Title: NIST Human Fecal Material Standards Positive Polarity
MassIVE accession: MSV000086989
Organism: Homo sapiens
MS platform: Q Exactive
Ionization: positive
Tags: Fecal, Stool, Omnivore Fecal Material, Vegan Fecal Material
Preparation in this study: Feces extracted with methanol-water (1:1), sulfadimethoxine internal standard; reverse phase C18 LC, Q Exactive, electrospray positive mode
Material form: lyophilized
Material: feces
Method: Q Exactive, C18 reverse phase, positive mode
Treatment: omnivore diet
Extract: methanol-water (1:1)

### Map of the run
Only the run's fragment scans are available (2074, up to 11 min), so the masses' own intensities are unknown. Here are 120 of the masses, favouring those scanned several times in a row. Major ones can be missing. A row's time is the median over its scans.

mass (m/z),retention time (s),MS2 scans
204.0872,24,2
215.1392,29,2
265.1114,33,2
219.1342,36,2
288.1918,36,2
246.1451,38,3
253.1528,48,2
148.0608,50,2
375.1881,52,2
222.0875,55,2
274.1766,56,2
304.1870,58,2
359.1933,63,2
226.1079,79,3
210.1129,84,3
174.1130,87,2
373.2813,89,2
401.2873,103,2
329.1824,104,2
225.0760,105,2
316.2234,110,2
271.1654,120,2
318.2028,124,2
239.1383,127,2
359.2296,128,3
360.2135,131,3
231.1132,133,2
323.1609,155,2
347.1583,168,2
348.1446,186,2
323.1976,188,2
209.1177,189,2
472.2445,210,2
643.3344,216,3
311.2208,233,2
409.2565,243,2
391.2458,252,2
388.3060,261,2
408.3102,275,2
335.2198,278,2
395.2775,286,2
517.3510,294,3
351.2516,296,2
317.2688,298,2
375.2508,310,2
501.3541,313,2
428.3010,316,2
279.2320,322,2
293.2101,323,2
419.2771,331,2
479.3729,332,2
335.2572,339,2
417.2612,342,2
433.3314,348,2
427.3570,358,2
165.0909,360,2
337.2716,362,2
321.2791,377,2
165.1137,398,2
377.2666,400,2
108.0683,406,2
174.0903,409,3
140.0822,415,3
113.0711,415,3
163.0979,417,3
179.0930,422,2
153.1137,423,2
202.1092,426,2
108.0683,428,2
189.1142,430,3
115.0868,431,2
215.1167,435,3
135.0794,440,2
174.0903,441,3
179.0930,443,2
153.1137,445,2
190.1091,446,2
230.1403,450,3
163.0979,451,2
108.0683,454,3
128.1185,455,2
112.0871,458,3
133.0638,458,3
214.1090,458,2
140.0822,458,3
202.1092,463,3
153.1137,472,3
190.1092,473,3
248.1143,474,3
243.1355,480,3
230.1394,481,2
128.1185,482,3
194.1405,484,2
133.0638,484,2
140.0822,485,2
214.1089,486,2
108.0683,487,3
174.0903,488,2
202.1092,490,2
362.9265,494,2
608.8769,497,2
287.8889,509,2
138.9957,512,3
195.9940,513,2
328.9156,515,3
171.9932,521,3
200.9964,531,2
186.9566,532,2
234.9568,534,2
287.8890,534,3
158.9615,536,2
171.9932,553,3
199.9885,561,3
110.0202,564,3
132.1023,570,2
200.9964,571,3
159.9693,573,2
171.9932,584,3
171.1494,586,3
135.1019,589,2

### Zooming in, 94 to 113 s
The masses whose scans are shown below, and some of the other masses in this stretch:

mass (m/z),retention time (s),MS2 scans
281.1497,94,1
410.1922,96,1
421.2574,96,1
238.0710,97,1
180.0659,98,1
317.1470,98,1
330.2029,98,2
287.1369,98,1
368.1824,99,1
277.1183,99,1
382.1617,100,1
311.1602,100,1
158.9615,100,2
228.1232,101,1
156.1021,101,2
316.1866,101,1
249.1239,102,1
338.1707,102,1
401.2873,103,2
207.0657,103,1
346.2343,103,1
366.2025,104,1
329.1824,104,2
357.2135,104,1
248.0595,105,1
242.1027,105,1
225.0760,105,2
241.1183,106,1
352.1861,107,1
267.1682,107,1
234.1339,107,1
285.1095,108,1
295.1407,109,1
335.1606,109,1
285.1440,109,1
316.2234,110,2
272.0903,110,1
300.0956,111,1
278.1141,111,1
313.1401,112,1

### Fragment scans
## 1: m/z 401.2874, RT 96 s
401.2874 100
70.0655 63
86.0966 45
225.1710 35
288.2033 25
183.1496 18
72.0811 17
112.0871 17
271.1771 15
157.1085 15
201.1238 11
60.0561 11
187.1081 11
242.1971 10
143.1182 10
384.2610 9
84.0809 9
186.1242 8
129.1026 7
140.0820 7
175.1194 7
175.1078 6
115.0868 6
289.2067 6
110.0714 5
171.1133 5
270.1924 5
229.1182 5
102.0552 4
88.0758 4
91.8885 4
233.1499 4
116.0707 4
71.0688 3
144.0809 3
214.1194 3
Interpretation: Ion C18H37N6O4+, likely [M+H]+ of C18H36N6O4; structure open. Likely class: Polypeptides.
Assigned peaks:
70.0655 C4H8N+
72.0811 C4H10N+
84.0809 C5H10N+
86.0966 C5H12N+
88.0758 C4H10NO+
102.0552 C4H8NO2+
110.0714 C5H8N3+
112.0871 C5H10N3+
115.0868 C5H11N2O+
116.0707 C5H10NO2+
129.1026 C6H13N2O+
140.0820 C6H10N3O+
143.1182 C7H15N2O+
144.0809 C10H10N+
157.1085 C6H13N4O+
171.1133 C8H15N2O2+
175.1078 C7H15N2O3+
175.1194 C6H15N4O2+
183.1496 C10H19N2O+
186.1242 C8H16N3O2+
187.1081 C8H15N2O3+
201.1238 C9H17N2O3+
214.1194 C9H16N3O3+ (C9H21N3O lost)
225.1710 C11H21N4O+ (C7H16N2O3 lost)
229.1182 C10H17N2O4+ (C8H20N4 lost)
233.1499 C10H21N2O4+ (C8H16N4 lost)
242.1971 C11H24N5O+ (C7H13NO3 lost)
270.1924 C12H24N5O2+ (C6H13NO2 lost)
271.1771 C12H23N4O3+ (C6H14N2O lost)
288.2033 C12H26N5O3+ (C6H11NO lost)
384.2610 C18H34N5O4+ (NH3 lost)
401.2874 C18H37N6O4+ precursor
Possible structures for C18H36N6O4 [M+H]+ (probability):
8% Arg-Ile-Ile, CCC(C)C(NC(=O)C(NC(=O)C(N)CCCN=C(N)N)C(C)CC)C(=O)O
4% Arg-Ile-Leu, CCC(C)C(NC(=O)C(N)CCCN=C(N)N)C(=O)NC(CC(C)C)C(=O)O
4% Arg-Leu-Ile, CCC(C)C(NC(=O)C(CC(C)C)NC(=O)C(N)CCCN=C(N)N)C(=O)O
84% not listed

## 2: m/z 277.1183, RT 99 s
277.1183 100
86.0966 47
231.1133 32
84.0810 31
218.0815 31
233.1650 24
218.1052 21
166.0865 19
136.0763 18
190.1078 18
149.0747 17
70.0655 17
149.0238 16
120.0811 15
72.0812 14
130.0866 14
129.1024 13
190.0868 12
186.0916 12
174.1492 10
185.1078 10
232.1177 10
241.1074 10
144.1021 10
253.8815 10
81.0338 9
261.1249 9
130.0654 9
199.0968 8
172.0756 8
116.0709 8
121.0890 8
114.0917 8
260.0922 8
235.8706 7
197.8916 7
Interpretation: Tentative composition C14H17N2O4+.
Assigned peaks:
70.0655 C4H8N+
72.0812 C4H10N+
81.0338 C5H5O+ (C9H12N2O3 lost)
84.0810 C5H10N+ (C9H7NO4 lost)
86.0966 C5H12N+ (C9H5NO4 lost)
114.0917 C6H12NO+ (C8H5NO3 lost)
116.0709 C5H10NO2+ (C9H7NO2 lost)
120.0811 C8H10N+ (C6H7NO4 lost)
121.0890 C8H11N+•
129.1024 C6H13N2O+ (C8H4O3 lost)
130.0654 C9H8N+ (C5H9NO4 lost)
130.0866 C6H12NO2+ (C8H5NO2 lost)
136.0763 C8H10NO+ (C6H7NO3 lost)
149.0238 C8H5O3+ (C6H12N2O lost)
166.0865 C9H12NO2+ (C5H5NO2 lost)
172.0756 C11H10NO+ (C3H7NO3 lost)
185.1078 C12H13N2+ (C2H4O4 lost)
186.0916 C12H12NO+ (C2H5NO3 lost)
190.0868 C11H12NO2+ (C3H5NO2 lost)
199.0968 C10H15O4+ (C4H2N2 lost)
218.0815 C12H12NO3+ (C2H5NO lost)
218.1052 C12H14N2O2+•
231.1133 C13H15N2O2+ (CH2O2 lost)
260.0922 C14H14NO4+ (NH3 lost)
277.1183 C14H17N2O4+ precursor

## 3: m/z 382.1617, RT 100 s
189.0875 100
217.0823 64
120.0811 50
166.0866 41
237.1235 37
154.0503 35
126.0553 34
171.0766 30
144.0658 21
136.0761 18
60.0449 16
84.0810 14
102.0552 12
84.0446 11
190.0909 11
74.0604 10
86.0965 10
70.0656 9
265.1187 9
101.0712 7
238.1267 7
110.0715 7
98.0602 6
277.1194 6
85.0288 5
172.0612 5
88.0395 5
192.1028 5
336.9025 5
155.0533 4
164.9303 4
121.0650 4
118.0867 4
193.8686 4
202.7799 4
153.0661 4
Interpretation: Ion C17H24N3O7+, likely [M+H]+ of C17H23N3O7; structure open.
Assigned peaks:
60.0449 C2H6NO+
70.0656 C4H8N+
74.0604 C3H8NO+
84.0446 C4H6NO+
84.0810 C5H10N+
85.0288 C4H5O2+
86.0965 C5H12N+
88.0395 C3H6NO2+
98.0602 C5H8NO+
101.0712 C4H9N2O+
102.0552 C4H8NO2+
110.0715 C5H8N3+
118.0867 C5H12NO2+
120.0811 C8H10N+
121.0650 C8H9O+
126.0553 C6H8NO2+
136.0761 C8H10NO+
144.0658 C6H10NO3+
154.0503 C7H8NO3+
166.0866 C9H12NO2+
171.0766 C7H11N2O3+
172.0612 C7H10NO4+
189.0875 C7H13N2O4+ (C10H11NO3 lost)
192.1028 C11H14NO2+ (C6H10N2O5 lost)
217.0823 C8H13N2O5+ (C9H11NO2 lost)
237.1235 C12H17N2O3+ (C5H7NO4 lost)
265.1187 C13H17N2O4+ (C4H7NO3 lost)
277.1194 C14H17N2O4+ (C3H7NO3 lost)
Possible structures for C17H23N3O7 [M+H]+ (probability):
48% Ser-Glu-Phe, NC(CO)C(=O)NC(CCC(=O)O)C(=O)NC(Cc1ccccc1)C(=O)O
52% not listed

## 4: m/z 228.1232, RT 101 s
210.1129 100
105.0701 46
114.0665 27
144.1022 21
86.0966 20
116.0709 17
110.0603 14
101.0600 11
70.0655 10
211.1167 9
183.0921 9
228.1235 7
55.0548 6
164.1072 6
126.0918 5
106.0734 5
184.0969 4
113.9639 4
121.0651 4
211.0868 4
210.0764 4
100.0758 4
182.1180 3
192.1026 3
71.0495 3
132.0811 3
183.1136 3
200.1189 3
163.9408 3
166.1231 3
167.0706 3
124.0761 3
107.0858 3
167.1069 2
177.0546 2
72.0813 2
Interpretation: Ion C11H18NO4+, likely [M+H]+ of C11H17NO4; structure open. This scan alone may not settle the call.
Assigned peaks:
55.0548 C4H7+ (C7H11NO4 lost)
70.0655 C4H8N+ (C7H10O4 lost)
86.0966 C5H12N+ (C6H6O4 lost)
101.0600 C5H9O2+ (C6H9NO2 lost)
105.0701 C8H9+ (C3H9NO4 lost)
110.0603 C6H8NO+ (C5H10O3 lost)
116.0709 C5H10NO2+ (C6H8O2 lost)
126.0918 C7H12NO+ (C4H6O3 lost)
144.1022 C7H14NO2+ (C4H4O2 lost)
164.1072 C10H14NO+ (CH2O2 + H2O lost)
210.1129 C11H16NO3+ (H2O lost)
228.1235 C11H18NO4+ precursor

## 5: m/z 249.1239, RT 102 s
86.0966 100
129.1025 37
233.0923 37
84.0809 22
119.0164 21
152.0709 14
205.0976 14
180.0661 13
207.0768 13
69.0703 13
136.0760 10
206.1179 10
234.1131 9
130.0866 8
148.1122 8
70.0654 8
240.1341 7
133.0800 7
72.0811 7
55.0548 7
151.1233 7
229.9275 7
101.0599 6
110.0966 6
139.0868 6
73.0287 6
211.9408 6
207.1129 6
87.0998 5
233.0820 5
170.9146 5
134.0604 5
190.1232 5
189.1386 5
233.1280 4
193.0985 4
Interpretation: Precursor loses C3H6 to 207.0768, HNCO to 206.1179. By mass alone: 152.0709 C8H10NO2+, 151.1233 C9H15N2+, 148.1122 C10H14N+, 139.0868 C7H11N2O+, 136.0760 C8H10NO+, 130.0866 C6H12NO2+, 129.1025 C6H13N2O+, 110.0966 C7H12N+, 101.0599 C5H9O2+, 86.0966 C5H12N+, 84.0809 C5H10N+, 73.0287 C3H5O2+, 72.0811 C4H10N+, 70.0654 C4H8N+, 69.0703 C5H9+, 55.0548 C4H7+. Ranked ion formulas (unconfirmed): C13H17N2O3+, score 0.49. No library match.

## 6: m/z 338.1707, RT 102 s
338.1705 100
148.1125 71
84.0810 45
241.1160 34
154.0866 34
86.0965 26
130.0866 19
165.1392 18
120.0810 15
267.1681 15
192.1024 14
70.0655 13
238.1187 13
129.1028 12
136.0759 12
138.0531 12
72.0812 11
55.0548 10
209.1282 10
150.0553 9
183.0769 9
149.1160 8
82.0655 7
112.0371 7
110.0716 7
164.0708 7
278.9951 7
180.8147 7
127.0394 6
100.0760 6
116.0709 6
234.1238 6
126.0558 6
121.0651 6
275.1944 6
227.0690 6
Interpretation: Precursor loses C5H7NO3 to 209.1282. By mass alone: 165.1392 C10H17N2+, 154.0866 C8H12NO2+, 148.1125 C10H14N+, 136.0759 C8H10NO+, 130.0866 C6H12NO2+, 129.1028 C6H13N2O+, 127.0394 C6H7O3+, 126.0558 C6H8NO2+, 121.0651 C8H9O+, 120.0810 C8H10N+, 116.0709 C5H10NO2+, 110.0716 C5H8N3+, 100.0760 C5H10NO+, 86.0965 C5H12N+, 84.0810 C5H10N+, 82.0655 C5H8N+, 72.0812 C4H10N+, 70.0655 C4H8N+, 55.0548 C4H7+. No confident formula. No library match.

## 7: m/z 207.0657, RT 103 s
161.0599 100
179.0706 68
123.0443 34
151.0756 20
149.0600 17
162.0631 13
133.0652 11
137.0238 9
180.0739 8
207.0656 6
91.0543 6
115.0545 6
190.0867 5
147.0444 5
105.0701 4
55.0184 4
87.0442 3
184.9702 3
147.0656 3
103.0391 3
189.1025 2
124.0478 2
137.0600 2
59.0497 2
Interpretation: Composition C11H11O4+; not identified further.
Assigned peaks:
55.0184 C3H3O+ (C8H8O3 lost)
91.0543 C7H7+ (C4H4O4 lost)
105.0701 C8H9+ (C3H2O4 lost)
115.0545 C9H7+ (C2H4O4 lost)
123.0443 C7H7O2+ (C4H4O2 lost)
133.0652 C9H9O+ (C2H2O3 lost)
137.0238 C7H5O3+ (C4H6O lost)
147.0444 C9H7O2+ (C2H4O2 lost)
149.0600 C9H9O2+ (C2H2O2 lost)
151.0756 C9H11O2+ (C2O2 lost)
161.0599 C10H9O2+ (CH2O2 lost)
179.0706 C10H11O3+ (CO lost)
207.0656 C11H11O4+ precursor

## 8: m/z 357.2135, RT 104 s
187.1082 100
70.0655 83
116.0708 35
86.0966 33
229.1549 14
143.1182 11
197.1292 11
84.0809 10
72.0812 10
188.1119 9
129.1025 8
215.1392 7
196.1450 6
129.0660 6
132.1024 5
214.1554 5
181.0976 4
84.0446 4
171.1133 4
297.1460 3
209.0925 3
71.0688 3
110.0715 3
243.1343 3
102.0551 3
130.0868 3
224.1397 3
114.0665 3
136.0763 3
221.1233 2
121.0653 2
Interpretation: Ion C16H29N4O5+, likely [M+H]+ of C16H28N4O5; structure open.
Assigned peaks:
70.0655 C4H8N+
72.0812 C4H10N+
84.0809 C5H10N+
86.0966 C5H12N+
116.0708 C5H10NO2+
129.0660 C5H9N2O2+
129.1025 C6H13N2O+
132.1024 C6H14NO2+
143.1182 C7H15N2O+
187.1082 C8H15N2O3+ (C8H14N2O2 lost)
196.1450 C10H18N3O+ (C6H11NO4 lost)
197.1292 C10H17N2O2+ (C6H12N2O3 lost)
214.1554 C10H20N3O2+ (C6H9NO3 lost)
215.1392 C10H19N2O3+ (C6H10N2O2 lost)
229.1549 C11H21N2O3+ (C5H8N2O2 lost)

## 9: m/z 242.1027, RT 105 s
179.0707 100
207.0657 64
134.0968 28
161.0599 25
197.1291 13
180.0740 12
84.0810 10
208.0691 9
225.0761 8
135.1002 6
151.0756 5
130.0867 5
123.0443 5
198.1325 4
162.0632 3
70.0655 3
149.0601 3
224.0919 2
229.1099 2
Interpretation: Composition C11H16NO5+; not identified further.
Assigned peaks:
123.0443 C7H7O2+ (C4H9NO3 lost)
151.0756 C9H11O2+ (C2H5NO3 lost)
161.0599 C10H9O2+
179.0707 C10H11O3+ (CH5NO2 lost)
207.0657 C11H11O4+ (H2O + NH3 lost)
225.0761 C11H13O5+ (NH3 lost)

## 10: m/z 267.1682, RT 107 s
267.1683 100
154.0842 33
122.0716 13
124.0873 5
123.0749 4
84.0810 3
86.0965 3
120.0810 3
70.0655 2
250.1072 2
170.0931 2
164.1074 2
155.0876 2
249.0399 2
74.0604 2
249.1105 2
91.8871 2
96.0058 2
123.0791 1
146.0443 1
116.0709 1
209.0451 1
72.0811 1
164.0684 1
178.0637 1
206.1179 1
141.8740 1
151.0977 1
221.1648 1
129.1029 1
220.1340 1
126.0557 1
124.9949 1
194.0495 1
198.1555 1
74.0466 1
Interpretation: Ion C12H24N2NaO3+, likely [M+Na]+ of C12H24N2O3; structure open. Likely class: Carboxylic acids and derivatives.
Assigned peaks:
70.0655 C4H8N+ (C8H16NNaO3 lost)
72.0811 C4H10N+ (C8H14NNaO3 lost)
74.0604 C3H8NO+ (C9H16NNaO2 lost)
84.0810 C5H10N+ (C7H14NNaO3 lost)
86.0965 C5H12N+ (C7H12NNaO3 lost)
96.0058 C2H3NNaO2+ (C10H21NO lost)
116.0709 C5H10NO2+ (C7H14NNaO lost)
120.0810 C8H10N+
123.0791 C6H12NaO+ (C6H12N2O2 lost)
154.0842 C6H13NNaO2+ (C6H11NO lost)
164.1074 C10H14NO+
267.1683 C12H24N2NaO3+ precursor
Possible structures for C12H24N2O3 [M+Na]+ (probability):
23% Leucylleucine, CC(C)CC(N)C(=O)NC(CC(C)C)C(=O)O
10% H-Ile-Leu-OH, CCC(C)C(N)C(=O)NC(CC(C)C)C(=O)O
8% Isoleucylisoleucine, CCC(C)C(N)C(=O)NC(C(=O)O)C(C)CC
4% H-Leu-Ile-OH, CCC(C)C(NC(=O)C(N)CC(C)C)C(=O)O
55% not listed

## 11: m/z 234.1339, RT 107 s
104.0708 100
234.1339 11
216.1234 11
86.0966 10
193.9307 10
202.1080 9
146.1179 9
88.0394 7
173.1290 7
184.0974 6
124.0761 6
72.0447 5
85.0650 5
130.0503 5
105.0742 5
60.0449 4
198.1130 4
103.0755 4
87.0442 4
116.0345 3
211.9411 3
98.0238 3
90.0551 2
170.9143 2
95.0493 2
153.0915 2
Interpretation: Composition C10H20NO5+; not identified further. Likely class: Carboxylic acids and derivatives.
Assigned peaks:
60.0449 C2H6NO+ (C8H14O4 lost)
72.0447 C3H6NO+ (C7H14O4 lost)
85.0650 C5H9O+ (C5H11NO4 lost)
86.0966 C5H12N+ (C5H8O5 lost)
88.0394 C3H6NO2+ (C7H14O3 lost)
104.0708 C4H10NO2+ (C6H10O3 lost)
124.0761 C7H10NO+
130.0503 C5H8NO3+ (C5H12O2 lost)
146.1179 C7H16NO2+ (C3H4O3 lost)
184.0974 C9H14NO3+
202.1080 C9H16NO4+ (CH4O lost)
216.1234 C10H18NO4+ (H2O lost)
234.1339 C10H20NO5+ precursor

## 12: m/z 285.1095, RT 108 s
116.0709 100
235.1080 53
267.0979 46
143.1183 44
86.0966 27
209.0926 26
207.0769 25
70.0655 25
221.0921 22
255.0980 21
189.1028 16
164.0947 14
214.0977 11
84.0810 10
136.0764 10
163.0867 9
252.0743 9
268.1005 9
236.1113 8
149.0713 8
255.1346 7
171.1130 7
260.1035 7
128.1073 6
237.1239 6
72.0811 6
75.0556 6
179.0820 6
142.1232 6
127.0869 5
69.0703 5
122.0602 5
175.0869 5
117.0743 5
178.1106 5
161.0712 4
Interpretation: Tentative composition C12H17N2O6+.
Assigned peaks:
69.0703 C5H9+
70.0655 C4H8N+
72.0811 C4H10N+
75.0556 C2H7N2O+
84.0810 C5H10N+
86.0966 C5H12N+ (C7H5NO6 lost)
116.0709 C5H10NO2+ (C7H7NO4 lost)
122.0602 C7H8NO+ (C5H9NO5 lost)
127.0869 C6H11N2O+ (C6H6O5 lost)
128.1073 C7H14NO+ (C5H3NO5 lost)
136.0764 C8H10NO+ (C4H7NO5 lost)
149.0713 C8H9N2O+ (C4H8O5 lost)
161.0712 C9H9N2O+ (C3H8O5 lost)
163.0867 C9H11N2O+ (C3H6O5 lost)
164.0947 C9H12N2O+•
171.1130 C8H15N2O2+ (C4H2O4 lost)
175.0869 C10H11N2O+ (C2H6O5 lost)
179.0820 C9H11N2O2+ (C3H6O4 lost)
189.1028 C11H13N2O+ (CH4O5 lost)
207.0769 C10H11N2O3+ (C2H6O3 lost)
209.0926 C10H13N2O3+ (C2H4O3 lost)
221.0921 C11H13N2O3+ (CH2O2 + H2O lost)
255.0980 C11H15N2O5+ (CH2O lost)
267.0979 C12H15N2O5+ (H2O lost)

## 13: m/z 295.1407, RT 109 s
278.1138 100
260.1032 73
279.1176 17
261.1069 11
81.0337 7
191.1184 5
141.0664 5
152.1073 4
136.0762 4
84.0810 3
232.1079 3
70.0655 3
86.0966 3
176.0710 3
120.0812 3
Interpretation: Ion C13H19N4O4+, likely [M+NH4]+ of C13H15N3O4; structure open.
Assigned peaks:
81.0337 C5H5O+
141.0664 C6H9N2O2+ (C7H10N2O2 lost)
191.1184 C11H15N2O+ (C2H4N2O3 lost)
260.1032 C13H14N3O3+ (H2O + NH3 lost)
278.1138 C13H16N3O4+ (NH3 lost)

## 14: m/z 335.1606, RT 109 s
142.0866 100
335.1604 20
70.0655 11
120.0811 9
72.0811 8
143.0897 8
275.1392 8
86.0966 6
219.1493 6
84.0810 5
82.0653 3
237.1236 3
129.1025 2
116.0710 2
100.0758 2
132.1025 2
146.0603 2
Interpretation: Ion C17H23N2O5+, likely [M+H]+ of C17H22N2O5; structure open. Likely class: Carboxylic acids and derivatives.
Assigned peaks:
70.0655 C4H8N+
72.0811 C4H10N+
84.0810 C5H10N+
86.0966 C5H12N+
120.0811 C8H10N+
142.0866 C7H12NO2+ (C10H11NO3 lost)
219.1493 C13H19N2O+ (C4H4O4 lost)
275.1392 C15H19N2O3+ (C2H4O2 lost)
335.1604 C17H23N2O5+ precursor

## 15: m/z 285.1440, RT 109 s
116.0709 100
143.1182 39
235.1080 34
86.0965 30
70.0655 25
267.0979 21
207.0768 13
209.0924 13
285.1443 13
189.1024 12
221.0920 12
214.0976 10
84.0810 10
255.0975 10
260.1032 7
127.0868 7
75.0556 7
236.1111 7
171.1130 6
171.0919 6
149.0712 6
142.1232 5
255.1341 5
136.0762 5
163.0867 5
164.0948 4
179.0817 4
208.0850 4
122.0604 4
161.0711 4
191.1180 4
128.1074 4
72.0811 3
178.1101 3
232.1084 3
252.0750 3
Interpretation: By mass alone: 171.1130 C8H15N2O2+, 171.0919 C11H11N2+, 143.1182 C7H15N2O+, 142.1232 C8H16NO+, 127.0868 C6H11N2O+, 116.0709 C5H10NO2+, 86.0965 C5H12N+, 84.0810 C5H10N+, 75.0556 C2H7N2O+, 70.0655 C4H8N+. Ranked ion formulas (unconfirmed): C13H21N2O5+, score 0.16. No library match.

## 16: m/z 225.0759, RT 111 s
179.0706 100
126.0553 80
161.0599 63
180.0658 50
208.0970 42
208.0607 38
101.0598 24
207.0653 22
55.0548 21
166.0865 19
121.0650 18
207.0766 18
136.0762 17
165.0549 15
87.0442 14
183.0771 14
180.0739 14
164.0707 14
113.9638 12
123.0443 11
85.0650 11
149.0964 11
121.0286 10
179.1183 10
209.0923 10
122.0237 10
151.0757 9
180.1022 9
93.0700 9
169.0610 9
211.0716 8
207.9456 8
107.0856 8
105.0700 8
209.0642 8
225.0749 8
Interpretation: Ion C11H13O5+, likely [M+H]+ of C11H12O5; structure open.
Assigned peaks:
55.0548 C4H7+ (C7H6O5 lost)
85.0650 C5H9O+ (C6H4O4 lost)
87.0442 C4H7O2+ (C7H6O3 lost)
93.0700 C7H9+ (C4H4O5 lost)
101.0598 C5H9O2+ (C6H4O3 lost)
105.0700 C8H9+ (C3H4O5 lost)
107.0856 C8H11+ (C3H2O5 lost)
121.0286 C7H5O2+ (C4H8O3 lost)
121.0650 C8H9O+ (C3H4O4 lost)
123.0443 C7H7O2+ (C4H6O3 lost)
151.0757 C9H11O2+ (C2H2O3 lost)
161.0599 C10H9O2+ (CH2O2 + H2O lost)
165.0549 C9H9O3+ (C2H4O2 lost)
179.0706 C10H11O3+ (CH2O2 lost)
207.0653 C11H11O4+ (H2O lost)
225.0749 C11H13O5+ precursor

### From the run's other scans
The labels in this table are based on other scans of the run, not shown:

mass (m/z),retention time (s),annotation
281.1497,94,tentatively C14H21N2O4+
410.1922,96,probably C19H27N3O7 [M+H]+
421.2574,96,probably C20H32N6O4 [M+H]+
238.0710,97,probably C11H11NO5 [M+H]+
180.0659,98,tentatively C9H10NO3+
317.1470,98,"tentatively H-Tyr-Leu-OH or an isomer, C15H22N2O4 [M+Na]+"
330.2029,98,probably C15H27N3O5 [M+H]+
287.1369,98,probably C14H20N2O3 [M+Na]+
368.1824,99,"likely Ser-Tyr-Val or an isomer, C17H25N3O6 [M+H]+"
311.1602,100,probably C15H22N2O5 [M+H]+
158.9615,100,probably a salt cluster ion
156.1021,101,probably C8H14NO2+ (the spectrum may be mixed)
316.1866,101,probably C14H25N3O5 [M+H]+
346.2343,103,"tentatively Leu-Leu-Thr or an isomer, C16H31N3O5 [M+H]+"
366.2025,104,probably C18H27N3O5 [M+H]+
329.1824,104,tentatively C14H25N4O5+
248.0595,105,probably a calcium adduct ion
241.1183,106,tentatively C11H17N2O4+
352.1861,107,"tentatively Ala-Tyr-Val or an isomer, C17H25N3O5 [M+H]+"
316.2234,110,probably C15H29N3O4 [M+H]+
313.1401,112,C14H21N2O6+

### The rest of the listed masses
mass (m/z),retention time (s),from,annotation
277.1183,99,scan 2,tentatively C14H17N2O4+
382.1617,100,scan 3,probably C17H23N3O7 [M+H]+
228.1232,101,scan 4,probably C11H17NO4 [M+H]+
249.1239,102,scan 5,not assigned
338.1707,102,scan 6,not assigned
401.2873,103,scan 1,probably C18H36N6O4 [M+H]+
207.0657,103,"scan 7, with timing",probably [M+H-H2O]+ of the molecule that gives 225.0760 (C11H12O5)
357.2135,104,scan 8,probably C16H28N4O5 [M+H]+
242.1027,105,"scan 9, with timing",probably [M+NH4]+ of the molecule that gives 225.0760 (C11H12O5)
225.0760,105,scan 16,probably C11H12O5 [M+H]+
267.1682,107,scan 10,probably C12H24N2O3 [M+Na]+
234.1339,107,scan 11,C10H20NO5+
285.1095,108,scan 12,tentatively C12H17N2O6+
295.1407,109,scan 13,probably C13H15N3O4 [M+NH4]+
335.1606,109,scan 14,probably C17H22N2O5 [M+H]+
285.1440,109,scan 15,not assigned
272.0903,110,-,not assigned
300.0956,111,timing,probably [M+Na]+ of the molecule that gives 295.1407 (C13H15N3O4)
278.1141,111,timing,probably [M+H]+ of the molecule that gives 295.1407 (C13H15N3O4)

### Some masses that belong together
- At 105 s, 3 masses probably come from one molecule, C11H12O5: 225.0760 [M+H]+, 242.1027 [M+NH4]+ and 207.0657 [M+H-H2O]+.
- At 109 s, 3 masses probably come from one molecule, C13H15N3O4: 295.1407 [M+NH4]+, 278.1141 [M+H]+ and 300.0956 [M+Na]+.